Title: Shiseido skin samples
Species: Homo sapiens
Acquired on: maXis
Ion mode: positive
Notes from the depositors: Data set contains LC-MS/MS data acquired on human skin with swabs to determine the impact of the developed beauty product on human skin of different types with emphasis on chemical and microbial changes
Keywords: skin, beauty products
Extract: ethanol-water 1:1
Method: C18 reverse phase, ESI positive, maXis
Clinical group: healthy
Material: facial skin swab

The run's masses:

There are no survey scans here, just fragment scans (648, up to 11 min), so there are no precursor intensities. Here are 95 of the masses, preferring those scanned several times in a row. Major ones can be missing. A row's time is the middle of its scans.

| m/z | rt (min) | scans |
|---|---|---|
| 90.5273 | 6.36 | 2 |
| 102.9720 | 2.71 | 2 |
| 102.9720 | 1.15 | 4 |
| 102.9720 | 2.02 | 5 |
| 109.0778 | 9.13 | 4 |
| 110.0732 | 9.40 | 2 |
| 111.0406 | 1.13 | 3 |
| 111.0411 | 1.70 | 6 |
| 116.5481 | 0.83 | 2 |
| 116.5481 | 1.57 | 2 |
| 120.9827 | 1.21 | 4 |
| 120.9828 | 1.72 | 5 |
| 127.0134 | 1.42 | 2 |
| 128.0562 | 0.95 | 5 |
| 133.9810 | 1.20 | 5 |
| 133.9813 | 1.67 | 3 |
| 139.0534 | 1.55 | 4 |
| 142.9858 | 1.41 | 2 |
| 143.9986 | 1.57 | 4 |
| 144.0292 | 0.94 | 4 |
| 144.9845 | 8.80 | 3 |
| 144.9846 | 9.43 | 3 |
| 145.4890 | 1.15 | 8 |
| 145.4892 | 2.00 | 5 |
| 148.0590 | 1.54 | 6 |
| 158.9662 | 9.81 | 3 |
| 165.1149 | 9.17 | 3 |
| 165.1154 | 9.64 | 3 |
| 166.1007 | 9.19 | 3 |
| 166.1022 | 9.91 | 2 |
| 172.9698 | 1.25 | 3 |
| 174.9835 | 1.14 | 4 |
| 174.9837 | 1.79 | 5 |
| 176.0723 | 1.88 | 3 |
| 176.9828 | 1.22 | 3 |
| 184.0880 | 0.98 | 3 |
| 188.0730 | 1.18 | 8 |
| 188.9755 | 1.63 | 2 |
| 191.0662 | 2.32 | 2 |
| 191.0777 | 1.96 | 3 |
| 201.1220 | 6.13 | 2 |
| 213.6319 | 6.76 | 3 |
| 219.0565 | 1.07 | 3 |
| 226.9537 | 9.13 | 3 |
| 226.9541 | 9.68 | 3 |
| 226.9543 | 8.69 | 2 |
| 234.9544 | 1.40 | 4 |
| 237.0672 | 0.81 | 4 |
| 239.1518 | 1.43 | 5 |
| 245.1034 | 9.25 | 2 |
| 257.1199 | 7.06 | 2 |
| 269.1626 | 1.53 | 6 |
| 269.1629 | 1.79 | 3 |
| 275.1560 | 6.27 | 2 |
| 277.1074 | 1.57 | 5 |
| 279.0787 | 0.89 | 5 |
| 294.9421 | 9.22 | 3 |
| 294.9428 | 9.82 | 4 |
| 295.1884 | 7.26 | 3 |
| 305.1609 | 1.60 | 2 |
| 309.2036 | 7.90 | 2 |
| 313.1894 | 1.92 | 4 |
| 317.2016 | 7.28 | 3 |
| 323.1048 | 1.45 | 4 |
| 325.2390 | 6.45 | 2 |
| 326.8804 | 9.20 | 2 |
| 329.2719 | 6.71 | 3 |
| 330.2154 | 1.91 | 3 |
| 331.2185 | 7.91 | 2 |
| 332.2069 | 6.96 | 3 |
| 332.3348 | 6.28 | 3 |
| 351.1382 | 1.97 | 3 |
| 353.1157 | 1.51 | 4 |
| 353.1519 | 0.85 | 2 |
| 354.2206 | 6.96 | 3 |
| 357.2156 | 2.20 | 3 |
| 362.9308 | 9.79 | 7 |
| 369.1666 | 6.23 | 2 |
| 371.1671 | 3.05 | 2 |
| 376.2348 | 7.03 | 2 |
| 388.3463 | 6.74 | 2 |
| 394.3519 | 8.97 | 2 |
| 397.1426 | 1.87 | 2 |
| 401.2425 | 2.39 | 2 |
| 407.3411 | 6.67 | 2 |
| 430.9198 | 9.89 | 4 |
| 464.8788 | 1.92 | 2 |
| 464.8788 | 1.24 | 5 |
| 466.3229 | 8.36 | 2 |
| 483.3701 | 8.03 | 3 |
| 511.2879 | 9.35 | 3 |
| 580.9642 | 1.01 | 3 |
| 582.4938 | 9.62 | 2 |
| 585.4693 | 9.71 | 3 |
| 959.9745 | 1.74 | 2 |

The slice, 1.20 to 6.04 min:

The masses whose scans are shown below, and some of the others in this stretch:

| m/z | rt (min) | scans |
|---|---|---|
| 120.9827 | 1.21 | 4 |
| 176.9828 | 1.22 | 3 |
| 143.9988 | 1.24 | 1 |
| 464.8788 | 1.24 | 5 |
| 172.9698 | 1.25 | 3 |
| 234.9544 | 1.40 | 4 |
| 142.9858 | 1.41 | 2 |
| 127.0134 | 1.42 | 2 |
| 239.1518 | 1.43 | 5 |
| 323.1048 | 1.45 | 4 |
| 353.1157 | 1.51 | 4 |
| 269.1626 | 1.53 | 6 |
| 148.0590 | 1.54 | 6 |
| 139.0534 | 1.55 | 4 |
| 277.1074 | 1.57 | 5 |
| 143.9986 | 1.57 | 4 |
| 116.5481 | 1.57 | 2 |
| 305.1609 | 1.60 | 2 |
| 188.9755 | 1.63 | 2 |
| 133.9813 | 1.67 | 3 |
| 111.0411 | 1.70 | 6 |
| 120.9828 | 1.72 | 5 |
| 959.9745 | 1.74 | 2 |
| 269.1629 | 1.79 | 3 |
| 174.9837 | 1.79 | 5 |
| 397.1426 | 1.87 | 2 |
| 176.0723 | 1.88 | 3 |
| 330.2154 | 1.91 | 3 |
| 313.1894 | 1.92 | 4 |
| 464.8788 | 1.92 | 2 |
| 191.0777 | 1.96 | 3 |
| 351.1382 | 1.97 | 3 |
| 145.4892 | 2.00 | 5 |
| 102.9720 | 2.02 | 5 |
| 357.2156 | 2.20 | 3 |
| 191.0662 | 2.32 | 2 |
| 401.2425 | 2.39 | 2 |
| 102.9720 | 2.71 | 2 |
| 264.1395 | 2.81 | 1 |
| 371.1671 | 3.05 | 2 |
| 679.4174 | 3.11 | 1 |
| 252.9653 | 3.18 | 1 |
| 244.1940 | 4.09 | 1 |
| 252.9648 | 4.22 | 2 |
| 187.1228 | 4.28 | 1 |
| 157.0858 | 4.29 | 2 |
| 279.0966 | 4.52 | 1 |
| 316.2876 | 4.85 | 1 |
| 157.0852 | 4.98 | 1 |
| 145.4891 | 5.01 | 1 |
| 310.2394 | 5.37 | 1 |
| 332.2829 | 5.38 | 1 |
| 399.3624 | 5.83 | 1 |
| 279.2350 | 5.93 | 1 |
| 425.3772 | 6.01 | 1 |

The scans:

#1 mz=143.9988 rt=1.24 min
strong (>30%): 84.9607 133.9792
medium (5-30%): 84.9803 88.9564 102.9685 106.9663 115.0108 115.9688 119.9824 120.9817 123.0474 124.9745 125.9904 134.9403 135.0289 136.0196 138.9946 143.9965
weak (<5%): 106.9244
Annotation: Likely inorganic or metal-containing ion. Estimated probability 0.80.

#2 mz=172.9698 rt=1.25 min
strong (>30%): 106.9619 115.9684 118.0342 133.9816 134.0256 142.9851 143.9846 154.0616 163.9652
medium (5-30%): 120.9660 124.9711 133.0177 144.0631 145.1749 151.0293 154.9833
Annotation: Likely inorganic or metal-containing ion. A better scan would help confirm this. Estimated probability 0.75.

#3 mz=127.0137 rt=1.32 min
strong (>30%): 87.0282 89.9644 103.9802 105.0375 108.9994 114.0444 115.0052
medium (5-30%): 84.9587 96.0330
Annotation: Likely inorganic or metal-containing ion. A better scan would help confirm this. Estimated probability 0.56.

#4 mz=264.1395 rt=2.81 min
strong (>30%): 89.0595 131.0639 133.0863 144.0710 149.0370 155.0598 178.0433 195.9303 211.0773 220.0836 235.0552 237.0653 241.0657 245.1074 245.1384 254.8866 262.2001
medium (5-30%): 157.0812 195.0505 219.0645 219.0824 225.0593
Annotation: Neutral losses: C2H7N to 219.0824. Small ions: 89.0595 C4H9O2+. Commonly read as 89.0595 (polyethylene glycol unit), though other structures fit.

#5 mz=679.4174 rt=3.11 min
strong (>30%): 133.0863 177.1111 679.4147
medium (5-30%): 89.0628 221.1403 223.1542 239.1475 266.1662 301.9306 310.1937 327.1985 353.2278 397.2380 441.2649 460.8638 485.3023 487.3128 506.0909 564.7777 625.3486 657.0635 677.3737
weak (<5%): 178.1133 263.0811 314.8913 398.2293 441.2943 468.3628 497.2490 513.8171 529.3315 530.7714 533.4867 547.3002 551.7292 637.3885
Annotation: Likely HO-PEG15-OH, OCCOCCOCCOCCOCCOCCOCCOCCOCCOCCOCCOCCOCCOCCOCCO (C30H62O16, [M+H]+). A better scan would help confirm this. Estimated probability 0.77.
Fragment ions: 679.4147 precursor; 547.3002 C23H47O14+; 529.3315 C28H49O9+; 487.3128 C22H47O11+; 441.2649 C20H41O10+; 353.2278 C27H29+; 239.1475 C10H23O6+; 223.1542 C10H23O5+; 221.1403 C10H21O5+; 177.1111 C8H17O4+; 133.0863 C6H13O3+
Chance of each structure for C30H62O16 [M+H]+: HO-PEG15-OH, OCCOCCOCCOCCOCCOCCOCCOCCOCCOCCOCCOCCOCCOCCOCCO, p=77%; none of these, p=23%

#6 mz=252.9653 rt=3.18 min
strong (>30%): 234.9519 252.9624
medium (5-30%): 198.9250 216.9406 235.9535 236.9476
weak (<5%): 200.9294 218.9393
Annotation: Likely inorganic or metal-containing ion. Estimated probability 0.80.

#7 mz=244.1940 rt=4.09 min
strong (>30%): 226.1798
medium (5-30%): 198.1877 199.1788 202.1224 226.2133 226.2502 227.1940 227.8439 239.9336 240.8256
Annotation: Ion C13H26NO3+, likely [M+H]+ of C13H25NO3; structure open. A better scan would help confirm this. Estimated probability 0.88.
Fragment ions: 226.1798 C13H24NO2+; 198.1877 C12H24NO+

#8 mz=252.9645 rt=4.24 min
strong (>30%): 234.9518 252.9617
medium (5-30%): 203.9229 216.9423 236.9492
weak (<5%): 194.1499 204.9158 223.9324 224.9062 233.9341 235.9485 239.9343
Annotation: Likely inorganic or metal-containing ion. Estimated probability 0.80.

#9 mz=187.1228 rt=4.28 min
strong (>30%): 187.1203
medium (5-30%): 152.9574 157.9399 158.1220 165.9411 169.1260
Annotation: Tentative composition C10H16N2Na+. Another ion of the same compound would help confirm this.

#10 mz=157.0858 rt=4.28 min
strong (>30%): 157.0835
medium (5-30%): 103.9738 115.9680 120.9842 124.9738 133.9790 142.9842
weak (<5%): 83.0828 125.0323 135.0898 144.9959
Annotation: Likely inorganic or metal-containing ion. A better scan would help confirm this. Estimated probability 0.54.

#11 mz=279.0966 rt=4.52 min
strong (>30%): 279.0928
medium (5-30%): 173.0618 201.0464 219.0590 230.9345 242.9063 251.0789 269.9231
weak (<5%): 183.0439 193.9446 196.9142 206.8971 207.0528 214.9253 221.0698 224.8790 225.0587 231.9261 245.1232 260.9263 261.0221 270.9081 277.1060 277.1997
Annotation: Tentative composition C18H16OP+. A better scan would help confirm this.

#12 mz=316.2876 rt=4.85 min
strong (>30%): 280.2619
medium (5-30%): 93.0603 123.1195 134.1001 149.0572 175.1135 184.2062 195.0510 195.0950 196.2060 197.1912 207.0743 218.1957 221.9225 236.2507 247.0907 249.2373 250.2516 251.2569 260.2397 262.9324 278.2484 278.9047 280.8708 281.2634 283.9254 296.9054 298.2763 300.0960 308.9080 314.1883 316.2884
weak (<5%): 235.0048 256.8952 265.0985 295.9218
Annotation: Tentative composition C18H38NO3+. Estimated probability 0.57.
Fragment ions: 316.2884 precursor; 298.2763 C18H36NO2+; 280.2619 C18H34NO+; 250.2516 C17H32N+; 197.1912 C13H25O+; 196.2060 C13H26N+; 184.2062 C12H26N+

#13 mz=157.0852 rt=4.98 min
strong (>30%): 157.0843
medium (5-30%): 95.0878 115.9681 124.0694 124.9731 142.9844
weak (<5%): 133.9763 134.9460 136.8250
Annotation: Likely inorganic or metal-containing ion. A better scan would help confirm this. Estimated probability 0.66.

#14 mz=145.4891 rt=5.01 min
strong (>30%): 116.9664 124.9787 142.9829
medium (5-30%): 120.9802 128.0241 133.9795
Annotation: Likely inorganic or metal-containing ion. A better scan would help confirm this. Estimated probability 0.70.

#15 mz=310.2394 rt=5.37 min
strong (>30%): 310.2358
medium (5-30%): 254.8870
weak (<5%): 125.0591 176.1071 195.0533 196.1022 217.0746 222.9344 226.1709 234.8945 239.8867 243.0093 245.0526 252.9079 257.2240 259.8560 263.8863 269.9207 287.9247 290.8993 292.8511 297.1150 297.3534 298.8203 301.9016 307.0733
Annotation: The ion is C16H33NNaO3+. Another ion of the same compound would help confirm this.

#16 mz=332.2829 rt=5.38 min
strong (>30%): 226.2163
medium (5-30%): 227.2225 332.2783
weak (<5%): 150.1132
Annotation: [M+H]+ of C18H37NO4; a weak lead is N-[2-[2-(2-hydroxyethoxy)ethoxy]ethyl]dodecanamide, CCCCCCCCCCCC(=O)NCCOCCOCCO or something close to it. A better scan would help confirm this. Estimated probability 0.67.
Fragment ions: 332.2783 precursor; 226.2163 C14H28NO+; 150.1132 C6H16NO3+

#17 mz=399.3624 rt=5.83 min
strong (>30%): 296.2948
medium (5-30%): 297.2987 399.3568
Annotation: Likely pendecamaine, CCCCCCCCCCCCCCCC(=O)NCCC[N+](C)(C)CC(=O)[O-] or a close isomer (C23H46N2O3, [M+H]+). Estimated probability 0.80. Likely class: Carboxylic acids and derivatives.
Fragment ions: 399.3568 precursor; 296.2948 C19H38NO+

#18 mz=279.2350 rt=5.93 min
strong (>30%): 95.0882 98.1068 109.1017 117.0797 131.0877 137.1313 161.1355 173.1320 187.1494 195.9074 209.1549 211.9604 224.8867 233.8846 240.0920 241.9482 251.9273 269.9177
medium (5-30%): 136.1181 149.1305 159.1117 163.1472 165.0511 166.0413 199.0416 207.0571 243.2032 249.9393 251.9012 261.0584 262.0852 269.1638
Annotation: Tentative composition C18H31O2+. A better scan would help confirm this. Some main peaks are unassigned, so the spectrum may be mixed.

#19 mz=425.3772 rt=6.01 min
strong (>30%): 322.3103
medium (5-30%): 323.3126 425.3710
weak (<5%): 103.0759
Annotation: [M+H]+ of C25H48N2O3; a weak lead is CCCCCCCCC=CCCCCCCCC(=O)NCCC[N+](C)(C)CC(=O)[O-] or something close to it. Estimated probability 0.66.
Fragment ions: 425.3710 precursor; 322.3103 C21H40NO+; 103.0759 C5H11O2+

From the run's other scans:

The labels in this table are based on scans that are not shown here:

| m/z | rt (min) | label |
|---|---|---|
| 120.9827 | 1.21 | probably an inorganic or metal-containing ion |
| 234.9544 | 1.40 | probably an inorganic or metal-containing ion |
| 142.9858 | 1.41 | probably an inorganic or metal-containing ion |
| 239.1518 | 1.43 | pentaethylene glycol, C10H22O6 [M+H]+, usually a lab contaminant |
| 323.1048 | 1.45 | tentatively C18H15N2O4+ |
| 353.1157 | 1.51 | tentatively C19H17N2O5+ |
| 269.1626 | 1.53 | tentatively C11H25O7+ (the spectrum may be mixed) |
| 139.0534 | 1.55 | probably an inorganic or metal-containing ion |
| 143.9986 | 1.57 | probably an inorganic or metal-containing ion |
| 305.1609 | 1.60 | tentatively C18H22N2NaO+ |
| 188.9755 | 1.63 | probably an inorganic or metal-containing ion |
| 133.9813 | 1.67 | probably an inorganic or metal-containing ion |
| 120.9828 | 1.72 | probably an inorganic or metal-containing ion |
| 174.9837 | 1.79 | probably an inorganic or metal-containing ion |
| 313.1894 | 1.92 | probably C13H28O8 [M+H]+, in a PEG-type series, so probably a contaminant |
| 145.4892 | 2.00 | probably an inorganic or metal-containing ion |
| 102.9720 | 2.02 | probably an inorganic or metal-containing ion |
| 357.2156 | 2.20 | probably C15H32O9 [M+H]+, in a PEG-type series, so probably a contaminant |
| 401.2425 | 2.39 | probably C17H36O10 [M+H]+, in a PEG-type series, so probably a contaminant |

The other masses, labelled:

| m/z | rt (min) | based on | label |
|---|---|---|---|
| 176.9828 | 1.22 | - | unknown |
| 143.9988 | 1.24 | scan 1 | probably an inorganic or metal-containing ion |
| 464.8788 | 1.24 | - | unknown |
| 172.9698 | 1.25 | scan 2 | probably an inorganic or metal-containing ion |
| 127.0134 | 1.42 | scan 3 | probably an inorganic or metal-containing ion |
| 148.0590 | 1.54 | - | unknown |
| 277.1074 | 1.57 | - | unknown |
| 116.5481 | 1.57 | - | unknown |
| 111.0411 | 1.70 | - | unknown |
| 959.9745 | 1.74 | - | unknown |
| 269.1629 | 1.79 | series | likely an ethoxylated polymer, in a series 44.026 Da apart in neutral mass |
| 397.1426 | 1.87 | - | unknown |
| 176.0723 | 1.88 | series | likely an ethoxylated polymer, in a series 44.026 Da apart in neutral mass |
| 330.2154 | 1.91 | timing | probably [M+NH4]+ of the molecule that gives 313.1894 (C13H28O8), in a PEG-type series, so probably a contaminant |
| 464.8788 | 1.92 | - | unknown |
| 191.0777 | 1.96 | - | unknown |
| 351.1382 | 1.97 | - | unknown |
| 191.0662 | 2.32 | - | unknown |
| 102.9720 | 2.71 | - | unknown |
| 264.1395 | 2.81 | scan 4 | unknown |
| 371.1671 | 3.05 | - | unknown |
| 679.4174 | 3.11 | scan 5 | likely HO-PEG15-OH, C30H62O16 [M+H]+, usually a lab contaminant |
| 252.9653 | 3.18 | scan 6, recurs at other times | probably an inorganic or metal-containing ion (perhaps background, or a peak's tail) |
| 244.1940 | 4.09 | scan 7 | probably C13H25NO3 [M+H]+ |
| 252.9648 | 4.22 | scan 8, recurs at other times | probably an inorganic or metal-containing ion (perhaps background, or a peak's tail) |
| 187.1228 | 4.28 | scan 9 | tentatively C10H16N2Na+ |
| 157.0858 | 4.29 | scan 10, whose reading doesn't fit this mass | unknown |
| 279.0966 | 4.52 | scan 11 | tentatively C18H16OP+ |
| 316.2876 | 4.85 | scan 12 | tentatively C18H38NO3+ |
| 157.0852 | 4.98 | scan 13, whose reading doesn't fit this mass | unknown |
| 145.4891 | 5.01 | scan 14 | probably an inorganic or metal-containing ion |
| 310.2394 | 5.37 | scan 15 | probably C16H33NNaO3+ |
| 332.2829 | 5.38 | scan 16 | tentatively N-[2-[2-(2-hydroxyethoxy)ethoxy]ethyl]dodecanamide or an isomer, C18H37NO4 [M+H]+, usually a lab contaminant |
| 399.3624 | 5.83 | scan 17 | likely pendecamaine or an isomer, C23H46N2O3 [M+H]+, usually a lab contaminant |
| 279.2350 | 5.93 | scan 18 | tentatively C18H31O2+ (the spectrum may be mixed) |
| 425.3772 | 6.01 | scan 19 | tentatively CCCCCCCCC=CCCCCCCCC(=O)NCCC[N+](C)(C)CC(=O)[O-] or an isomer, C25H48N2O3 [M+H]+, usually a lab contaminant |

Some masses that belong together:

- At 1.92 min, 2 masses probably come from one molecule, C13H28O8, in a PEG-type series, so probably a contaminant: 313.1894 [M+H]+ and 330.2154 [M+NH4]+.